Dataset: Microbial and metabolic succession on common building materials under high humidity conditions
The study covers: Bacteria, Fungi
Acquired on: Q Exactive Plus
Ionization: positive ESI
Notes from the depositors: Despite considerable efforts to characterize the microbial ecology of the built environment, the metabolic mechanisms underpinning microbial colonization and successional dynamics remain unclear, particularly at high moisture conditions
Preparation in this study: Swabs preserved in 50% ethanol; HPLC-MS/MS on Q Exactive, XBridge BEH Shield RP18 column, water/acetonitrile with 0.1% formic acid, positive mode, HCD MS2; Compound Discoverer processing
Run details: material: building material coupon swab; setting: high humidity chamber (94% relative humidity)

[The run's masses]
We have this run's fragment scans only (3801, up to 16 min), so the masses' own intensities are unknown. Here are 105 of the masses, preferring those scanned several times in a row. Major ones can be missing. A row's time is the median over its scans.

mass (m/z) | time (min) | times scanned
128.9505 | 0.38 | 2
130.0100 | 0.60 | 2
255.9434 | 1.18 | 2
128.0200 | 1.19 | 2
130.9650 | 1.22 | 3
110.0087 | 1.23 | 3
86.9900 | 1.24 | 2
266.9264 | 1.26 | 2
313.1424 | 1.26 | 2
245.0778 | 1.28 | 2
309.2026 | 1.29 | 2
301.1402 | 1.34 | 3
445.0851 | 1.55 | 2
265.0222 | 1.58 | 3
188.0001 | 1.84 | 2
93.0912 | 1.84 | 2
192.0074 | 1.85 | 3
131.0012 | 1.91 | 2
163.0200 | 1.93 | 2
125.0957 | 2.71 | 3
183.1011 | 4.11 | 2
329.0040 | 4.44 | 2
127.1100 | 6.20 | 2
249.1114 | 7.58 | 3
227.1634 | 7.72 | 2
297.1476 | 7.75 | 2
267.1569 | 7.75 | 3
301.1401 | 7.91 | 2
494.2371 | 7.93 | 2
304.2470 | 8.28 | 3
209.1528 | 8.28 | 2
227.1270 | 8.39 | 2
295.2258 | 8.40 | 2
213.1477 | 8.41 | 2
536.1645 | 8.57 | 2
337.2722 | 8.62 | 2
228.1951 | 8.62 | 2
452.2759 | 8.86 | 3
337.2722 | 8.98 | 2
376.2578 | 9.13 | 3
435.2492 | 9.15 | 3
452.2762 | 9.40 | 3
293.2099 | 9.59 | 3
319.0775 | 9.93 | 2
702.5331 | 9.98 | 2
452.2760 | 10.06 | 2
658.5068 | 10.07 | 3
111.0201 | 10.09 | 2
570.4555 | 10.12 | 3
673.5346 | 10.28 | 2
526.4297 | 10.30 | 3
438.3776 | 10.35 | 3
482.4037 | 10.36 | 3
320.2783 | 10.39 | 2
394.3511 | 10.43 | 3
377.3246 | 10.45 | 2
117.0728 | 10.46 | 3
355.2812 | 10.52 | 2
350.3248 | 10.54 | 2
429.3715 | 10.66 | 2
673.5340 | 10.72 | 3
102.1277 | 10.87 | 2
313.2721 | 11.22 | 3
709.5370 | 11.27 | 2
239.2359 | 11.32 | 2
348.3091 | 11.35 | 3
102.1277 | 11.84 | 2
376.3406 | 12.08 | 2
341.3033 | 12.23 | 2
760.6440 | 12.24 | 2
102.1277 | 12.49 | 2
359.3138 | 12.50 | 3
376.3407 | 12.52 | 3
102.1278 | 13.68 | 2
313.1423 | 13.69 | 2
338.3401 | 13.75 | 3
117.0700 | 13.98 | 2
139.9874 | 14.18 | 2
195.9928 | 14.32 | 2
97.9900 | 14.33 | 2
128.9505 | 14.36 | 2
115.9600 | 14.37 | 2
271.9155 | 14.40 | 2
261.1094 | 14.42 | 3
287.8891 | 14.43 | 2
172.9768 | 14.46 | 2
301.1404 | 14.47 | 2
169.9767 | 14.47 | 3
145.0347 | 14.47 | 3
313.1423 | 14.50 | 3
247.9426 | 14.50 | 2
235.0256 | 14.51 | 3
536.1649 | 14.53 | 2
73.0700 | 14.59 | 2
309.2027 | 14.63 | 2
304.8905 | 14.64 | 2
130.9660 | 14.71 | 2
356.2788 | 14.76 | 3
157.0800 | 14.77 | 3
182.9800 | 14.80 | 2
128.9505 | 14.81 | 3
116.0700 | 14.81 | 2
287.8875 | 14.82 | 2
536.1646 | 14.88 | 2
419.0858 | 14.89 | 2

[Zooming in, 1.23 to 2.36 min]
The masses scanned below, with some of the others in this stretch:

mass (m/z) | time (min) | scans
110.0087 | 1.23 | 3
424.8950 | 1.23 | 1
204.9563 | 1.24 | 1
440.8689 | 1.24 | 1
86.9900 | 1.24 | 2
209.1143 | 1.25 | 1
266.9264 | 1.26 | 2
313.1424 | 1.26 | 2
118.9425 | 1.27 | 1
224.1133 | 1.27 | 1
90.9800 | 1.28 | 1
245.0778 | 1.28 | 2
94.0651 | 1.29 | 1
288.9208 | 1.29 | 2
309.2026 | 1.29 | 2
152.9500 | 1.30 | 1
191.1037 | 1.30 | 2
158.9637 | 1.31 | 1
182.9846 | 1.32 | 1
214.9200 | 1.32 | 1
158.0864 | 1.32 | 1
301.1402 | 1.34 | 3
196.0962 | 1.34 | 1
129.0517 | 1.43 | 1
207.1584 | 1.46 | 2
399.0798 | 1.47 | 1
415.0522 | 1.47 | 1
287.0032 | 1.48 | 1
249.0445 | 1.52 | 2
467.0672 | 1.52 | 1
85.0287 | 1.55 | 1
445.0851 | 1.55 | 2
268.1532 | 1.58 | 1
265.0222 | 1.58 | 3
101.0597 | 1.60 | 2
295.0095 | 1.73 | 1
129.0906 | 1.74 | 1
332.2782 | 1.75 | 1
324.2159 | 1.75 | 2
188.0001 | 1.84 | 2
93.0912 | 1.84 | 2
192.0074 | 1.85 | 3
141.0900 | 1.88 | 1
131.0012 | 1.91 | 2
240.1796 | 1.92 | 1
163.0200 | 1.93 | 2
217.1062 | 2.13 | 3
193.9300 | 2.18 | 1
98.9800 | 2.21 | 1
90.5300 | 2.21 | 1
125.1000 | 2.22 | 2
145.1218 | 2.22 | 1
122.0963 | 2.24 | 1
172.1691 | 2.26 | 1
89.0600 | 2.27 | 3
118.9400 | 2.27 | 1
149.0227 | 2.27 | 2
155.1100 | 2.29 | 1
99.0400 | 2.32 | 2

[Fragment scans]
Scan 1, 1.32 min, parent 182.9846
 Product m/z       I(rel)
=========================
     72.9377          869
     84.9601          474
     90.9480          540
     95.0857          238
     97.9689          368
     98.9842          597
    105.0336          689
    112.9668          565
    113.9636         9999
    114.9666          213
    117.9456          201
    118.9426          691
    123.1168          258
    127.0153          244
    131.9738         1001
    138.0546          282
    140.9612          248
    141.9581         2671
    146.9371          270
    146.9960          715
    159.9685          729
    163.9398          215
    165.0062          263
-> Likely inorganic or metal-containing ion. Confidence 0.80.

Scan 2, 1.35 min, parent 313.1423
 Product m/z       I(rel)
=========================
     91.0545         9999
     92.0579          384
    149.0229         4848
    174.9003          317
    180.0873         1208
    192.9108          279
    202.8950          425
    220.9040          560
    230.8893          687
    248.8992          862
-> Benzyl butyl phthalate, CCCCOC(=O)c1ccccc1C(=O)OCc1ccccc1 or a close isomer (C19H20O4, [M+H]+). Confidence 0.97. Likely class: Benzene and substituted derivatives.
Chance of each structure for C19H20O4 [M+H]+:
47% Benzyl butyl phthalate, CCCCOC(=O)c1ccccc1C(=O)OCc1ccccc1
53% something else
Assigned peaks:
91.0545 C7H7+
149.0229 C8H5O3+

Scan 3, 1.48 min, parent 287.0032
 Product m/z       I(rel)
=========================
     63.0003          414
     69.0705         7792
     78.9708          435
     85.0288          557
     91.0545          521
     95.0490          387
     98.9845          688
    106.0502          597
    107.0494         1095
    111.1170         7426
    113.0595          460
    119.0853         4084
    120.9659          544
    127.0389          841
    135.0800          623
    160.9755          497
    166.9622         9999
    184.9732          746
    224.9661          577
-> Small ions: 85.0288 C4H5O2+, 69.0705 C5H9+.

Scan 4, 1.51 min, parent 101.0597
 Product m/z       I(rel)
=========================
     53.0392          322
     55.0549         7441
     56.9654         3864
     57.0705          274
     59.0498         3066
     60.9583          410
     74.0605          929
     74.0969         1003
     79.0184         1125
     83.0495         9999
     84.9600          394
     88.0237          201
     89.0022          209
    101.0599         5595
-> C5H9O2+; most likely C5H8O2 as [M+H]+. No structure assigned. Confidence 0.99.
Chance of each structure for C5H8O2 [M+H]+:
35% Acetylacetone, CC(=O)CC(C)=O
10% 4-Oxopentanal, CC(=O)CCC=O
9% Glutaraldehyde, O=CCCCC=O
46% something else
Assigned peaks:
55.0549 C4H7+ loss of CH2O2
59.0498 C3H7O+ loss of C2H2O
83.0495 C5H7O+ loss of H2O
101.0599 precursor

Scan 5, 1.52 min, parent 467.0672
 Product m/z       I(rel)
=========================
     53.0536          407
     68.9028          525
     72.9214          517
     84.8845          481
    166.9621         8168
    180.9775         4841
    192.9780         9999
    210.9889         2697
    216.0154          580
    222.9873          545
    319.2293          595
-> Likely inorganic or metal-containing ion. Confidence 0.65.

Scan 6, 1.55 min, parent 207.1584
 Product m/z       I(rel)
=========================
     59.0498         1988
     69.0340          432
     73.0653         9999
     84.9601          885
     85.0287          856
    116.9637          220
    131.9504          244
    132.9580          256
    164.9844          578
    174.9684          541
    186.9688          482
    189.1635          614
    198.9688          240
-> C10H23O4+; most likely C10H22O4 as [M+H]+. No structure assigned. Confidence 0.93. Likely class: Organooxygen compounds.
Chance of each structure for C10H22O4 [M+H]+:
18% COCC(C)OCC(C)OCC(C)O
4% 2-[2-(2-methoxypropoxy)propoxy]propan-1-ol, COC(C)COC(C)COC(C)CO
3% 1-[2-(2-methoxypropoxy)propoxy]propan-2-ol, COC(C)COC(C)COCC(C)O
75% something else
Assigned peaks:
59.0498 C3H7O+
69.0340 C4H5O+
73.0653 C4H9O+
85.0287 C4H5O2+

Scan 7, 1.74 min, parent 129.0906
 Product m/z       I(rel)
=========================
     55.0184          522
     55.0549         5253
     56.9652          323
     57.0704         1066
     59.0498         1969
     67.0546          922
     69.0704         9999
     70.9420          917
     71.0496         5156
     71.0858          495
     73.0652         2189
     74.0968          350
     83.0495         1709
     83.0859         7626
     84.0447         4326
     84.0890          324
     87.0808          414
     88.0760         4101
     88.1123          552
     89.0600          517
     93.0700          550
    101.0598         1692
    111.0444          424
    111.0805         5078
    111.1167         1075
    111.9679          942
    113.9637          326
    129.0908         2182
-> C7H13O2+; most likely C7H12O2 as [M+H]+. No structure assigned. Confidence 0.91.
Assigned peaks:
55.0184 C3H3O+ loss of C4H10O
55.0549 C4H7+ loss of C3H6O2
57.0704 C4H9+ loss of C3H4O2
59.0498 C3H7O+ loss of C4H6O
67.0546 C5H7+ loss of C2H6O2
69.0704 C5H9+ loss of C2H4O2
71.0496 C4H7O+ loss of C3H6O
71.0858 C5H11+ loss of C2H2O2
73.0652 C4H9O+ loss of C3H4O
83.0495 C5H7O+ loss of C2H6O
83.0859 C6H11+ loss of CH2O2
87.0808 C5H11O+ loss of C2H2O
93.0700 C7H9+ loss of 2 H2O
101.0598 C5H9O2+ loss of C2H4
111.0805 C7H11O+ loss of H2O
129.0908 precursor

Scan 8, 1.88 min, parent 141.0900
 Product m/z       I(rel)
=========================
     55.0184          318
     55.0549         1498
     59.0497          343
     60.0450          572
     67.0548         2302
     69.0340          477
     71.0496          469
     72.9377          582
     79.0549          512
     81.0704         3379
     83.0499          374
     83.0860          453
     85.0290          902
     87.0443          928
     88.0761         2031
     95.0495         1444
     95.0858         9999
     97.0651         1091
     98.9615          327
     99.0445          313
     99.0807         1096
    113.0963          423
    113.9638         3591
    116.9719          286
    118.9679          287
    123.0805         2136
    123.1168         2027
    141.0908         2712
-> C8H13O2+; most likely C8H12O2 as [M+H]+. No structure assigned. Confidence 0.85.
Assigned peaks:
55.0549 C4H7+ loss of C4H6O2
67.0548 C5H7+ loss of C3H6O2
69.0340 C4H5O+ loss of C4H8O
71.0496 C4H7O+ loss of C4H6O
79.0549 C6H7+ loss of C2H6O2
81.0704 C6H9+ loss of C2H4O2
83.0860 C6H11+ loss of C2H2O2
85.0290 C4H5O2+ loss of C4H8
87.0443 C4H7O2+ loss of C4H6
95.0495 C6H7O+ loss of C2H6O
95.0858 C7H11+ loss of CH2O2
97.0651 C6H9O+ loss of C2H4O
99.0807 C6H11O+ loss of C2H2O
113.0963 C7H13O+ loss of CO
123.0805 C8H11O+ loss of H2O
141.0908 precursor

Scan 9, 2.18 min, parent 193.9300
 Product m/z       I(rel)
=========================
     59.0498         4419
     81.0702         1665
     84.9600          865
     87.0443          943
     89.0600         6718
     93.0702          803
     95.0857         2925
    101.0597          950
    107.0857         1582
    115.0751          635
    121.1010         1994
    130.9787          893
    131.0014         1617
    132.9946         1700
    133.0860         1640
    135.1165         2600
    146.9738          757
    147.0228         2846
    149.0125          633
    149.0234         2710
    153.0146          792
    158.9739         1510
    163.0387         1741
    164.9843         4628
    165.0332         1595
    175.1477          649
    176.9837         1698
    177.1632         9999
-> No confident match or formula.

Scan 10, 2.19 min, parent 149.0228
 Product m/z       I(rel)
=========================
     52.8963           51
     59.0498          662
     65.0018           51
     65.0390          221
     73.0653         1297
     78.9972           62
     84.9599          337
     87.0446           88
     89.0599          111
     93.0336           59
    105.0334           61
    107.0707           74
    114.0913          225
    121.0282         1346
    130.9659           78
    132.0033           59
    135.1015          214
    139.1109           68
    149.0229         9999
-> Ion formula C8H5O3+; adduct and structure open.

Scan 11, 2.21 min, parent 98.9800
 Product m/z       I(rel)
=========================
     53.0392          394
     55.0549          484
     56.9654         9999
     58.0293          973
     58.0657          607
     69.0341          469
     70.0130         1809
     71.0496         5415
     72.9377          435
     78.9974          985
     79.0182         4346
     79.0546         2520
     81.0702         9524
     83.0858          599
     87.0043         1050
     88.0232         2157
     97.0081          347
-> Unassigned.

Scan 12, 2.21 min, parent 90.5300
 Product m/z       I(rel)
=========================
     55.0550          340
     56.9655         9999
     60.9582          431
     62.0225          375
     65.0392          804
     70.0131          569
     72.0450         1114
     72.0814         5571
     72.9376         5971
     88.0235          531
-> Unassigned.

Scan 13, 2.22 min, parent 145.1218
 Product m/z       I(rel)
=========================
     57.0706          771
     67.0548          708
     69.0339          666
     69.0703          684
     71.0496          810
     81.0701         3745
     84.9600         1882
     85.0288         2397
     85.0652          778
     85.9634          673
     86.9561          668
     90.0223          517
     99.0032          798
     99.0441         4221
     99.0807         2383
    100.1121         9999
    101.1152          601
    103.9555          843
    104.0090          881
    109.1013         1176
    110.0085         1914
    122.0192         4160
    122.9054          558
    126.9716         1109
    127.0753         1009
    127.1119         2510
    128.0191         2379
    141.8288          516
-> C8H17O2+; most likely C8H16O2 as [M+H]+. No structure assigned. Some main peaks are unassigned, so the spectrum may be mixed.

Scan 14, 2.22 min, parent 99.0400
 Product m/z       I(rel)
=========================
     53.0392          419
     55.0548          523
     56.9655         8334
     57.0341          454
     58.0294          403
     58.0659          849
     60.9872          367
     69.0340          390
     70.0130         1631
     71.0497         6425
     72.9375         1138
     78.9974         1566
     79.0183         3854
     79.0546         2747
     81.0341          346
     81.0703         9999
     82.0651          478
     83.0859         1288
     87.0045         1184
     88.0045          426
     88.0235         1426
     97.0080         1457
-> Unknown.

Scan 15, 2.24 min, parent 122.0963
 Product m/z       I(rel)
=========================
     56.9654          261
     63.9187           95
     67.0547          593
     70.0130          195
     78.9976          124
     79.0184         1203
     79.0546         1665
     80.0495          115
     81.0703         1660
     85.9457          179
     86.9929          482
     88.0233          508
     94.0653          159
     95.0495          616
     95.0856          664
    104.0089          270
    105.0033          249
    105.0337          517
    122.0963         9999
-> Ion formula C8H12N+; adduct and structure open. A better scan would help confirm this. Confidence 0.91.
Assigned peaks:
67.0547 C5H7+ loss of C3H5N
79.0546 C6H7+ loss of C2H5N
80.0495 C5H6N+ loss of C3H6
81.0703 C6H9+ loss of C2H3N
94.0653 C6H8N+ loss of C2H4
95.0856 C7H11+ loss of HCN
122.0963 precursor

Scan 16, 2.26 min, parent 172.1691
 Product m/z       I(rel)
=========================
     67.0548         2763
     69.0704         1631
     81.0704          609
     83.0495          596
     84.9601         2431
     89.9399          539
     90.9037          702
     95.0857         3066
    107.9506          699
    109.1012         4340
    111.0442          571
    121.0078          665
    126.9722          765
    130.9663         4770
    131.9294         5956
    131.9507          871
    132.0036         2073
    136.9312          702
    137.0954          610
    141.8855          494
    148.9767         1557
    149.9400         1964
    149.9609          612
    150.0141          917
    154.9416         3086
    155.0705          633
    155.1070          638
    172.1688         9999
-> Tentative composition C10H22NO+.

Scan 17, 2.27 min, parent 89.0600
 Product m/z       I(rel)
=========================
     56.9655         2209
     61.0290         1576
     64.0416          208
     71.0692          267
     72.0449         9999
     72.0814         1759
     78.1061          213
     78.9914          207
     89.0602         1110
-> Precursor loses C2H4 to 61.0290. Small ions: 61.0290 C2H5O2+.

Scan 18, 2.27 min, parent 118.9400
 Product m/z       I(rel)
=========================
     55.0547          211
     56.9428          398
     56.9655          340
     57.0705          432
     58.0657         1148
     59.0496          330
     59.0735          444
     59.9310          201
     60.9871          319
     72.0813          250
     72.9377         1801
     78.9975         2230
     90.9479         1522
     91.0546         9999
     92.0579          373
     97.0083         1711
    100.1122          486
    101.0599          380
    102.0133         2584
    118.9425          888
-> Not annotated.

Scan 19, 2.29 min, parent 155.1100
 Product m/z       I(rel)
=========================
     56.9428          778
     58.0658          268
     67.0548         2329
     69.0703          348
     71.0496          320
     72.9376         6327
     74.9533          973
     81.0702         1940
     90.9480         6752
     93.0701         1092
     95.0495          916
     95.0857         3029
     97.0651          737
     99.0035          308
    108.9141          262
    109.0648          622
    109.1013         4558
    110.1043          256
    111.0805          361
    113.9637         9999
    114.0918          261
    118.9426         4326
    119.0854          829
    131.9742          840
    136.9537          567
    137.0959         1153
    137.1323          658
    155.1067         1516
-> Unassigned.

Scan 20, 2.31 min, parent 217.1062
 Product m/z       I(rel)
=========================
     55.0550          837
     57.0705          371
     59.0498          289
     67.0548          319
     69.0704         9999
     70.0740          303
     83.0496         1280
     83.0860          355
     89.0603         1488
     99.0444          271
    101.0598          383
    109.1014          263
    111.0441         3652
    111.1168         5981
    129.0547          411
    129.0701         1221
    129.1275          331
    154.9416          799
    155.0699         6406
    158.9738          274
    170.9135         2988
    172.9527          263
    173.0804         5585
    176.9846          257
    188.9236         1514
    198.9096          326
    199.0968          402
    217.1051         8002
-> Candidate ion formulas, none certain: C10H17O5+, score 0.89. If right, neutral C10H16O5, [M+H]+. If C10H17O5+: assigned ions: 199.0968 C10H15O4+, 173.0804 C8H13O4+, 155.0699 C8H11O3+, 129.0547 C6H9O3+, 111.1168 C8H15+, 111.0441 C6H7O2+, 89.0603 C4H9O2+, 83.0496 C5H7O+, 69.0704 C5H9+, 55.0550 C4H7+.

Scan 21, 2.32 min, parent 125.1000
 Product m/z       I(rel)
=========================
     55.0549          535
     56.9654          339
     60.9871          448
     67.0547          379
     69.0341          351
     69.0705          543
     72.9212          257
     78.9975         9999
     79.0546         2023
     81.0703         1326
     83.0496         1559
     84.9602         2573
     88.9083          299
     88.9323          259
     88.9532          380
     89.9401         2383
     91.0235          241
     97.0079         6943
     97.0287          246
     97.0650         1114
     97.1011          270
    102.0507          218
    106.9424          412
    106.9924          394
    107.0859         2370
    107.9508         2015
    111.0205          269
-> Not annotated.

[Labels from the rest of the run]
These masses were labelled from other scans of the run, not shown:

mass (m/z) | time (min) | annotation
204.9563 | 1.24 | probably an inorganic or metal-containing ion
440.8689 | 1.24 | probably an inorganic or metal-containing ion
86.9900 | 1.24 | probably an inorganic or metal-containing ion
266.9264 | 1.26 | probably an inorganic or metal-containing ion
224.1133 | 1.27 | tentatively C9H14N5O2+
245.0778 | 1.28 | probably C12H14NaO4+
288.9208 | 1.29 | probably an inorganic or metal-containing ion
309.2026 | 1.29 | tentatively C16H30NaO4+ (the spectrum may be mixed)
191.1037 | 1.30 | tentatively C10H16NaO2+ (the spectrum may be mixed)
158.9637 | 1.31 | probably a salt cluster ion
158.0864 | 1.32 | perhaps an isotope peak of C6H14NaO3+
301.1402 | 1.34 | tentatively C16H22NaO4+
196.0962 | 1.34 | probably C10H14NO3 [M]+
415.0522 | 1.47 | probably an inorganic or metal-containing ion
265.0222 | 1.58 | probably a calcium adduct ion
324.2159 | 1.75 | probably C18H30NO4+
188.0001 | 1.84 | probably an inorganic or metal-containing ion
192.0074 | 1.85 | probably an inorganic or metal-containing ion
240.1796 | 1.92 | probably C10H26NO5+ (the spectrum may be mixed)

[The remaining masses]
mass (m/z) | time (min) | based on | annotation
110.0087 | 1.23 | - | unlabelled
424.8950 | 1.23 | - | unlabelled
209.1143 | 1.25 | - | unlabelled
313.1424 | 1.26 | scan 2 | Benzyl butyl phthalate or an isomer, C19H20O4 [M+H]+, usually a lab contaminant
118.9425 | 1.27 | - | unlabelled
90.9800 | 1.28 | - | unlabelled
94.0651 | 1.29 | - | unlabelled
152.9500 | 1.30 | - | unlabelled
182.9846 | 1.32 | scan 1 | probably an inorganic or metal-containing ion
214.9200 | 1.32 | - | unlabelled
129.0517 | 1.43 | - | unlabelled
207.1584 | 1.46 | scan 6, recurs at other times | probably C10H22O4 [M+H]+ (perhaps background, or a peak's tail)
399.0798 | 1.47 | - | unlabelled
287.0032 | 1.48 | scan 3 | unlabelled
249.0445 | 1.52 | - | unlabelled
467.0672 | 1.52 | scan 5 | probably an inorganic or metal-containing ion
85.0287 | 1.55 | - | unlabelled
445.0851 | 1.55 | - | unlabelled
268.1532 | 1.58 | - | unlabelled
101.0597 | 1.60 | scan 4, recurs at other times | probably C5H8O2 [M+H]+ (perhaps background, or a peak's tail)
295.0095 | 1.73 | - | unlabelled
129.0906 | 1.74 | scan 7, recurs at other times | probably C7H12O2 [M+H]+ (perhaps background, or a peak's tail)
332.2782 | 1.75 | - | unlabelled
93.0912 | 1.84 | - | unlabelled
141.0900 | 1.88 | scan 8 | probably C8H12O2 [M+H]+
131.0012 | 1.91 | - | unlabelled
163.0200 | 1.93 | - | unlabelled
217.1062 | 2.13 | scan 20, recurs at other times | unlabelled (perhaps background, or a peak's tail)
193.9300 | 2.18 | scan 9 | unlabelled
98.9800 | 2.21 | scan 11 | unlabelled
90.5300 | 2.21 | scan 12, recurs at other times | unlabelled (perhaps background, or a peak's tail)
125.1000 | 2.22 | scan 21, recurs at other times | unlabelled (perhaps background, or a peak's tail)
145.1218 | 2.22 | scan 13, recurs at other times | probably C8H16O2 [M+H]+ (the spectrum may be mixed) (perhaps background, or a peak's tail)
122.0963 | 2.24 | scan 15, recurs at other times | probably C8H12N+ (perhaps background, or a peak's tail)
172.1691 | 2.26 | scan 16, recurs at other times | tentatively C10H22NO+ (perhaps background, or a peak's tail)
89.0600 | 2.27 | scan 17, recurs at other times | unlabelled (perhaps background, or a peak's tail)
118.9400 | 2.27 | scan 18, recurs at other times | unlabelled (perhaps background, or a peak's tail)
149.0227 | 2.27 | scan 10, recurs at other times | probably C8H5O3+ (perhaps background, or a peak's tail)
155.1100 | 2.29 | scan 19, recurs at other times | unlabelled (perhaps background, or a peak's tail)
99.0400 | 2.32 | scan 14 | unlabelled